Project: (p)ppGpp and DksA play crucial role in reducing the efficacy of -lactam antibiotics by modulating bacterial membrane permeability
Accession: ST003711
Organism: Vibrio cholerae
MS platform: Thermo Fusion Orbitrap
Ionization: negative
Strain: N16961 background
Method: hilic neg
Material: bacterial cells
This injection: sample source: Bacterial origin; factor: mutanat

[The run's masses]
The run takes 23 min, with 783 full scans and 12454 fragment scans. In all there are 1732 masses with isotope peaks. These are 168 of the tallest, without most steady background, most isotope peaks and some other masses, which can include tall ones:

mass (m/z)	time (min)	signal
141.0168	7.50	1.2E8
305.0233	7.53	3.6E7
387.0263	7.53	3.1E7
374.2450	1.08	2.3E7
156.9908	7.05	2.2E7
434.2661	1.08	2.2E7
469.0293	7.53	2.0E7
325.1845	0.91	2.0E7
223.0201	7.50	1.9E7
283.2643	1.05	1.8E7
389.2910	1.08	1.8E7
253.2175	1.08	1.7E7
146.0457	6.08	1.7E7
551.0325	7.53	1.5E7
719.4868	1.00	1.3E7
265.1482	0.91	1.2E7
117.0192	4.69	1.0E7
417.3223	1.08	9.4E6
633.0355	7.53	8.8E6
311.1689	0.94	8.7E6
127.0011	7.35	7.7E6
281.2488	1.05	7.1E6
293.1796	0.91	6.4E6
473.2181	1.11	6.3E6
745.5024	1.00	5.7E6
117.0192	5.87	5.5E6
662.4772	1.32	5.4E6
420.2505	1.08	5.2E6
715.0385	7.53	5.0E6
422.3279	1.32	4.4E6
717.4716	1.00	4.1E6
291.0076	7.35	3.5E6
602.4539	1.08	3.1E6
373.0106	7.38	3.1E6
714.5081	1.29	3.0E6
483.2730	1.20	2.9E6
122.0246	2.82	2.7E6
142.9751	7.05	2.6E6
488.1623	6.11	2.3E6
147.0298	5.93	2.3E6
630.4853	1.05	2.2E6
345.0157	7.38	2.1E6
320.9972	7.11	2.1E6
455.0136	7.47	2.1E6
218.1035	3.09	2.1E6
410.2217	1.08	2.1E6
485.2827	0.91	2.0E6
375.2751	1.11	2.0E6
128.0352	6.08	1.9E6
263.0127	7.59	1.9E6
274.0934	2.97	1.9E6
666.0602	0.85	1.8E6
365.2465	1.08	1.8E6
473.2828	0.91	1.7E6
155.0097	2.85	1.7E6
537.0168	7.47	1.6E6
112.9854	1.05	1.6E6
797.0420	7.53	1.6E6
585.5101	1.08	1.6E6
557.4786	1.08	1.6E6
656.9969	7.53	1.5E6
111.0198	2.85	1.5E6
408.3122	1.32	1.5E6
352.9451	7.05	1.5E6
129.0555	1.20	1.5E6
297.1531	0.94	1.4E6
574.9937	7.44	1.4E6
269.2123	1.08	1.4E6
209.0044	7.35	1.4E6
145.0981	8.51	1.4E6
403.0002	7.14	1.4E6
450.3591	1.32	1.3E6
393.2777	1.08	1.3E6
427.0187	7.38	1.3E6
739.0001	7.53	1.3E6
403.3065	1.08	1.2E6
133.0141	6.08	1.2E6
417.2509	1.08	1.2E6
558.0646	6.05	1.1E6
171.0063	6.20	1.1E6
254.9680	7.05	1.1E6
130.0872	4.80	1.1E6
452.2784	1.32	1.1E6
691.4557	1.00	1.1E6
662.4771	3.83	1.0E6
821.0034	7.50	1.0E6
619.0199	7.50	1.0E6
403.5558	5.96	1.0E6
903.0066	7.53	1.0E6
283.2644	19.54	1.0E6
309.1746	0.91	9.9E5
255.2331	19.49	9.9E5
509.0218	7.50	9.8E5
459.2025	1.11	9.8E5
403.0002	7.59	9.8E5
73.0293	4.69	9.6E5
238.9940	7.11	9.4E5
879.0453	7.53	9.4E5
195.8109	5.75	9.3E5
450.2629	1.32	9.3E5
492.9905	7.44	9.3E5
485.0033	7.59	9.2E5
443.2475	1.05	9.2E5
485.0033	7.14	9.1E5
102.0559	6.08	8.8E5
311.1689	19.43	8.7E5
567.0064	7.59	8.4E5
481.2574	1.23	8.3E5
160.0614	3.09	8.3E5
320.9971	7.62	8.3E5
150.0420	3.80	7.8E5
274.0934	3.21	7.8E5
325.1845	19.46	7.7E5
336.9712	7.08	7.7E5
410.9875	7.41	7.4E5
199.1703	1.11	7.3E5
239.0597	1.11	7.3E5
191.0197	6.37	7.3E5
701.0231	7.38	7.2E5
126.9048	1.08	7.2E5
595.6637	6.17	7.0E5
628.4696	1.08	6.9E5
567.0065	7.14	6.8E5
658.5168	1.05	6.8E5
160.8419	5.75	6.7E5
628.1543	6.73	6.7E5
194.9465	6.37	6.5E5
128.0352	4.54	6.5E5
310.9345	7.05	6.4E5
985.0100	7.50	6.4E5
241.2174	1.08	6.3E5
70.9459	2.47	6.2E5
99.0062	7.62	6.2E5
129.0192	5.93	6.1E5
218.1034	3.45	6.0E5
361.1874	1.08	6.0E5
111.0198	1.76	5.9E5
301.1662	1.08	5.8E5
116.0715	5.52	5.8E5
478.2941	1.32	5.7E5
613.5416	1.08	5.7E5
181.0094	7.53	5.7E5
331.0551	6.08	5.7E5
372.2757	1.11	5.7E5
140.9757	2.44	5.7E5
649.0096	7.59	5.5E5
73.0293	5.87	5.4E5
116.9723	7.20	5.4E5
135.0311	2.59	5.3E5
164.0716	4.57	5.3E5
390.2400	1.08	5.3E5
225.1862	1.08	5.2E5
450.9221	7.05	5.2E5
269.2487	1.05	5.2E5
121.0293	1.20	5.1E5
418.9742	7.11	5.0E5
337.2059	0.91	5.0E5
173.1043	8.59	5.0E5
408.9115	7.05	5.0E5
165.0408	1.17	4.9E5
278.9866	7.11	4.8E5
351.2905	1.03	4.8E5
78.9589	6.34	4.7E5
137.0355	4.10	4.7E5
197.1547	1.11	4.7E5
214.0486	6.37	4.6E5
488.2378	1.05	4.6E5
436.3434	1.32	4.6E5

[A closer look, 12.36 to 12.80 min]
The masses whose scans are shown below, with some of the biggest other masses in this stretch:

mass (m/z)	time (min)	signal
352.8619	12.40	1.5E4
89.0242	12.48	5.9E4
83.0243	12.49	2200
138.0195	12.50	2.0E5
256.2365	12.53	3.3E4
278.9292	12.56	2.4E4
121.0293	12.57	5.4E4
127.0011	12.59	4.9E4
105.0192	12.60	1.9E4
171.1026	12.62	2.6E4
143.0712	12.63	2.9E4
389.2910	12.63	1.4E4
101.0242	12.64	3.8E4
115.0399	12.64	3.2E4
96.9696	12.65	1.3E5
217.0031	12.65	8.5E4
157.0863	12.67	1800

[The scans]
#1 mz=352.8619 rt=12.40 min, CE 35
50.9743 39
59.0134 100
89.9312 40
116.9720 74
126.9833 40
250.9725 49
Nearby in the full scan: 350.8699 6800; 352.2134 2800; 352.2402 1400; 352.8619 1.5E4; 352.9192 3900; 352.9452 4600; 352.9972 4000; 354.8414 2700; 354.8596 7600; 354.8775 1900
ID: Reads as inorganic or metal-containing ion. Confidence 0.65. The spectrum may be mixed.

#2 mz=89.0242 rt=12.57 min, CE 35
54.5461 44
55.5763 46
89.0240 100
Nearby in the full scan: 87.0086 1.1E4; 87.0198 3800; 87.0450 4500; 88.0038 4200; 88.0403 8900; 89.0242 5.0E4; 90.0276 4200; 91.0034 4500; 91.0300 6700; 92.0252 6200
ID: Ion formula C3H5O3-; adduct and structure open. May be an in-source fragment.

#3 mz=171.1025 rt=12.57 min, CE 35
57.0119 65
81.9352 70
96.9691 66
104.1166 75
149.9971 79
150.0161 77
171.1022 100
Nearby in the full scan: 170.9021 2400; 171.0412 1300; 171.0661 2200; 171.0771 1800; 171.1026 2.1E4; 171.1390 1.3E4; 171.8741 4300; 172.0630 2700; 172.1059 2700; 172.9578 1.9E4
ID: Ion formula C9H15O3-; adduct and structure open. A better scan would help confirm this. Some main peaks are unassigned, so the spectrum may be mixed.

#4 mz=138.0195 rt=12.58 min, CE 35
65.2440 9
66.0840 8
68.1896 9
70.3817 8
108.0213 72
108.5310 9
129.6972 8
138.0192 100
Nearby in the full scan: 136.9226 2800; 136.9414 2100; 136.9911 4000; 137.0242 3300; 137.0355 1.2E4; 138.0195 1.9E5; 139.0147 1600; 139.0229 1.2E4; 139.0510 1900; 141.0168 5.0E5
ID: Ion formula C6H4NO3-; adduct and structure open. A better scan would help confirm this.

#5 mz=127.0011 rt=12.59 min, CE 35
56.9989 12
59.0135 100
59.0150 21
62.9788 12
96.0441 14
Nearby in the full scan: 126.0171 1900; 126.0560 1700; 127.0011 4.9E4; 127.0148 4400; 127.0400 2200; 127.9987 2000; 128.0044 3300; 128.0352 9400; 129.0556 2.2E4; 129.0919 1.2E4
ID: Ion C3H4NaO4-, likely [M+Na-2H]- of C3H6O4; structure open. Another ion of the same compound would help confirm this. Confidence 0.81.
Assigned peaks:
- m/z 56.9989 C2HO2- (loss of CH3NaO2)
- m/z 59.0135 C2H3O2- (loss of CHNaO2)

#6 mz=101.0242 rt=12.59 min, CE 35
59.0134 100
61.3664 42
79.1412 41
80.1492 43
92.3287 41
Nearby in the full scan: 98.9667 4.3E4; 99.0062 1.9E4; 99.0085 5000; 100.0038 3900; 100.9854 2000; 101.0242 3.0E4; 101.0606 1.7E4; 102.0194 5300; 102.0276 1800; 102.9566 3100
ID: Ion formula C4H5O3-; adduct and structure open. A better scan would help confirm this. Some main peaks are unassigned, so the spectrum may be mixed.

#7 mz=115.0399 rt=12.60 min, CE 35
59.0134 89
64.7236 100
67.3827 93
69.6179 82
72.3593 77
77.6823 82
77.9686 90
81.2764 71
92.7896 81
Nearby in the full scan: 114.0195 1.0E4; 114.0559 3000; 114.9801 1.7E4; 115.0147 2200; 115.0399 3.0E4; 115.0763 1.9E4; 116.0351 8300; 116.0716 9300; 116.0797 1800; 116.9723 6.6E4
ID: Ion formula C5H7O3-; adduct and structure open. A better scan would help confirm this. Some main peaks are unassigned, so the spectrum may be mixed. The spectrum may be mixed.

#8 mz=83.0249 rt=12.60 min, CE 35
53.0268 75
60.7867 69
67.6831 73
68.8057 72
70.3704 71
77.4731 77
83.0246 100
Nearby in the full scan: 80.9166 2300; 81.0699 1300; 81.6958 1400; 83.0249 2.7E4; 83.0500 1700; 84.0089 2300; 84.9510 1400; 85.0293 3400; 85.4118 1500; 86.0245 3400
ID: Tentative composition C3H3N2O-. A better scan would help confirm this. Some main peaks are unassigned, so the spectrum may be mixed.

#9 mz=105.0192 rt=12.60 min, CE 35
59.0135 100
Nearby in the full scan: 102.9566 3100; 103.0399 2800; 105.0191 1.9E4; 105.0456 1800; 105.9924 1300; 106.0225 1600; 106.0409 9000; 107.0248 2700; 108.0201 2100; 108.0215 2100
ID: Ion formula C3H5O4-; adduct and structure open. A better scan would help confirm this. Confidence 0.98.
Assigned peaks:
- m/z 59.0135 C2H3O2- (loss of CH2O2)

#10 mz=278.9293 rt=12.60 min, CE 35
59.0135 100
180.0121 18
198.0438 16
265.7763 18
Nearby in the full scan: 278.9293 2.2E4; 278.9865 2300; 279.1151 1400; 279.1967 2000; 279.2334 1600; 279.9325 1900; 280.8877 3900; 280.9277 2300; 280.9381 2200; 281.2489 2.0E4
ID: Probably not a sample metabolite as such: salt cluster ion, C4H6O8ClNaK-. A better scan would help confirm this. Confidence 0.94.

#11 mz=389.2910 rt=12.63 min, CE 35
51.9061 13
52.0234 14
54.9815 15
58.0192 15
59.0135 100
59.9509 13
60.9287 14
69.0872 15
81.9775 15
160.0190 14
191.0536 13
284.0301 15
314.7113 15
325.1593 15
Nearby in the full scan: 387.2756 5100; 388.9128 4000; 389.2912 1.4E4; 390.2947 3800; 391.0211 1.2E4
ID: Ion formula C21H41O6-; adduct and structure open. A better scan would help confirm this. Some main peaks are unassigned, so the spectrum may be mixed.

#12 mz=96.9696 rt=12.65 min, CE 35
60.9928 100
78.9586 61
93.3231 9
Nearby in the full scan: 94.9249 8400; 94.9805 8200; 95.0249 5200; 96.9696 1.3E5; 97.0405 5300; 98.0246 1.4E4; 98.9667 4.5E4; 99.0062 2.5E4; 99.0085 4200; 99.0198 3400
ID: Ion formula CH2ClO3-; adduct and structure open. A better scan would help confirm this. Confidence 0.90.
Assigned peaks:
- m/z 60.9928 CHO3- (loss of HCl)
- m/z 78.9586 CClO2- (loss of H2O)
Structure candidates, most likely first:
- chloromethanetriol, OC(O)(O)Cl as [M-H]- (0.24)
- Carbonic acid, O=C(O)O as [M+Cl]- (0.06)
- other (0.70)

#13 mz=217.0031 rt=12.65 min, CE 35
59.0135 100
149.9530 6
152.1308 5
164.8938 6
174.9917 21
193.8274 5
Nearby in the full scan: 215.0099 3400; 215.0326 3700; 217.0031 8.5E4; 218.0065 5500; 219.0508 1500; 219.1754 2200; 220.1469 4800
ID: Neutral losses: C2H2O to 174.9917.

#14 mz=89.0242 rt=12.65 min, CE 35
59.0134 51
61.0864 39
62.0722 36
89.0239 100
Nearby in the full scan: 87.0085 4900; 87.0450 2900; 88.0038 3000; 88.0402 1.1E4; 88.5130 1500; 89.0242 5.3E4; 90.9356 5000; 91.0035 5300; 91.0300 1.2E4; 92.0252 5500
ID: Ion formula C3H5O3-; adduct and structure open. May be an in-source fragment.

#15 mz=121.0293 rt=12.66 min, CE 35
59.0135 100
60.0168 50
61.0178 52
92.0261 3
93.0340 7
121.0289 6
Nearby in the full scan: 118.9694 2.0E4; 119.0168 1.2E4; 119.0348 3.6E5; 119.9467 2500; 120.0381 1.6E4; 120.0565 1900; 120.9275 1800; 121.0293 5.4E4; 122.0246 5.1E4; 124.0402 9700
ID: Ion C7H5O2-, likely [M-H]- of C7H6O2; structure open. Some main peaks are unassigned, so the spectrum may be mixed.

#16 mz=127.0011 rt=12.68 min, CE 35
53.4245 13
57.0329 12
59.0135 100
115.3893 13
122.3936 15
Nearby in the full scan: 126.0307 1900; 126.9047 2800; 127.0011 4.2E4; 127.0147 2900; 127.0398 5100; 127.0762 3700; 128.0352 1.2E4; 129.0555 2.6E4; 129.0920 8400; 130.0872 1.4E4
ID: Ion C3H4NaO4-, likely [M+Na-2H]- of C3H6O4; structure open. Another ion of the same compound would help confirm this. Confidence 0.70.
Assigned peaks:
- m/z 59.0135 C2H3O2- (loss of CHNaO2)

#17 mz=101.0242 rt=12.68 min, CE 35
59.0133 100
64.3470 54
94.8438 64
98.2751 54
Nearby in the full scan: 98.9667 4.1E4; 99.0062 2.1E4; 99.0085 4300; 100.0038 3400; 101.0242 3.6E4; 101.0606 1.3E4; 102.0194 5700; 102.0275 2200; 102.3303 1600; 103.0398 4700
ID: Ion formula C4H5O3-; adduct and structure open. A better scan would help confirm this. Some main peaks are unassigned, so the spectrum may be mixed.

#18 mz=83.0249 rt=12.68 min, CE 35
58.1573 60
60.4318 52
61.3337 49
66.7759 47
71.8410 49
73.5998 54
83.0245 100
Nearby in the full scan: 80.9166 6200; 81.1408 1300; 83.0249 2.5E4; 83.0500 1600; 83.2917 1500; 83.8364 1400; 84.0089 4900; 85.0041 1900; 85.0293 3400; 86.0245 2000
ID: Tentative composition C3H3N2O-. A better scan would help confirm this. Some main peaks are unassigned, so the spectrum may be mixed.

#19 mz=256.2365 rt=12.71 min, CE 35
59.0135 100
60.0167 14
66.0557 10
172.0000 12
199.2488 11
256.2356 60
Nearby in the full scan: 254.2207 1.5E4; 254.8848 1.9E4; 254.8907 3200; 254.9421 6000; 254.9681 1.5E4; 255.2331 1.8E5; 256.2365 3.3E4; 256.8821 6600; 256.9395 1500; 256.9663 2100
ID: Ion C16H31O2-, likely [M-H]- of C16H32O2; structure open. What was isolated is the M+1 isotope of that ion. Confidence 0.86.

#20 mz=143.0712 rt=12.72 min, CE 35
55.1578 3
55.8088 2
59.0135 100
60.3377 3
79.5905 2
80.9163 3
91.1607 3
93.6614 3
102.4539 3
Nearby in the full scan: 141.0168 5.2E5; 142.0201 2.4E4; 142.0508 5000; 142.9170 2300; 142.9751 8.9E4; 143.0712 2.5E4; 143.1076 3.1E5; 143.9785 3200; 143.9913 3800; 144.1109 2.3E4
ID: Ion C7H11O3-, likely [M-H]- of C7H12O3; structure open. Confidence 0.70. The spectrum may be mixed.
Assigned peaks:
- m/z 59.0135 C2H3O2- (loss of C5H8O)

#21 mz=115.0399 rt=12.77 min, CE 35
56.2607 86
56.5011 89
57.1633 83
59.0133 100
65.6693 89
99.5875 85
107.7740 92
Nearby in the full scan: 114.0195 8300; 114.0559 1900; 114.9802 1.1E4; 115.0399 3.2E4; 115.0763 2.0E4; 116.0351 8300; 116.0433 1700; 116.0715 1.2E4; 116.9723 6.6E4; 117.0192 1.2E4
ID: Ion formula C5H7O3-; adduct and structure open. A better scan would help confirm this. Some main peaks are unassigned, so the spectrum may be mixed. The spectrum may be mixed.

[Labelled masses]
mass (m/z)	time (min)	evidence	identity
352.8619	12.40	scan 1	probably an inorganic or metal-containing ion
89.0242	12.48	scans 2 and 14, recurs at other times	probably C3H5O3- (perhaps background, or a peak's tail)
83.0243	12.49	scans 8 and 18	tentatively C3H3N2O- (the spectrum may be mixed)
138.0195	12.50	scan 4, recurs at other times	probably C6H4NO3- (perhaps background, or a peak's tail)
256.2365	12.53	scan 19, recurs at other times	perhaps an isotope peak of C16H31O2- (perhaps background, or a peak's tail)
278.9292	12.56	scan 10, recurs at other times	probably a salt cluster ion (perhaps background, or a peak's tail)
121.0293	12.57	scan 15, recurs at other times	probably C7H6O2 [M-H]- (the spectrum may be mixed) (perhaps background, or a peak's tail)
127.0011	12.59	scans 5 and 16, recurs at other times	probably C3H6O4 [M+Na-2H]- (perhaps background, or a peak's tail)
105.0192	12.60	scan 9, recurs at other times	probably C3H5O4- (perhaps background, or a peak's tail)
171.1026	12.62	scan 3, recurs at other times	probably C9H15O3- (the spectrum may be mixed) (perhaps background, or a peak's tail)
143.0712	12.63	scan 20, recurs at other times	probably C7H12O3 [M-H]- (the spectrum may be mixed) (perhaps background, or a peak's tail)
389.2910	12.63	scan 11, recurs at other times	probably C21H41O6- (the spectrum may be mixed) (perhaps background, or a peak's tail)
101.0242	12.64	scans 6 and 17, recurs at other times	probably C4H5O3- (the spectrum may be mixed) (perhaps background, or a peak's tail)
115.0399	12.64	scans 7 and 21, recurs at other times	probably C5H7O3- (the spectrum may be mixed) (perhaps background, or a peak's tail)
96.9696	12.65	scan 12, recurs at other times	probably CH2ClO3- (perhaps background, or a peak's tail)
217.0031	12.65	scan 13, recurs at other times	not assigned (perhaps background, or a peak's tail)
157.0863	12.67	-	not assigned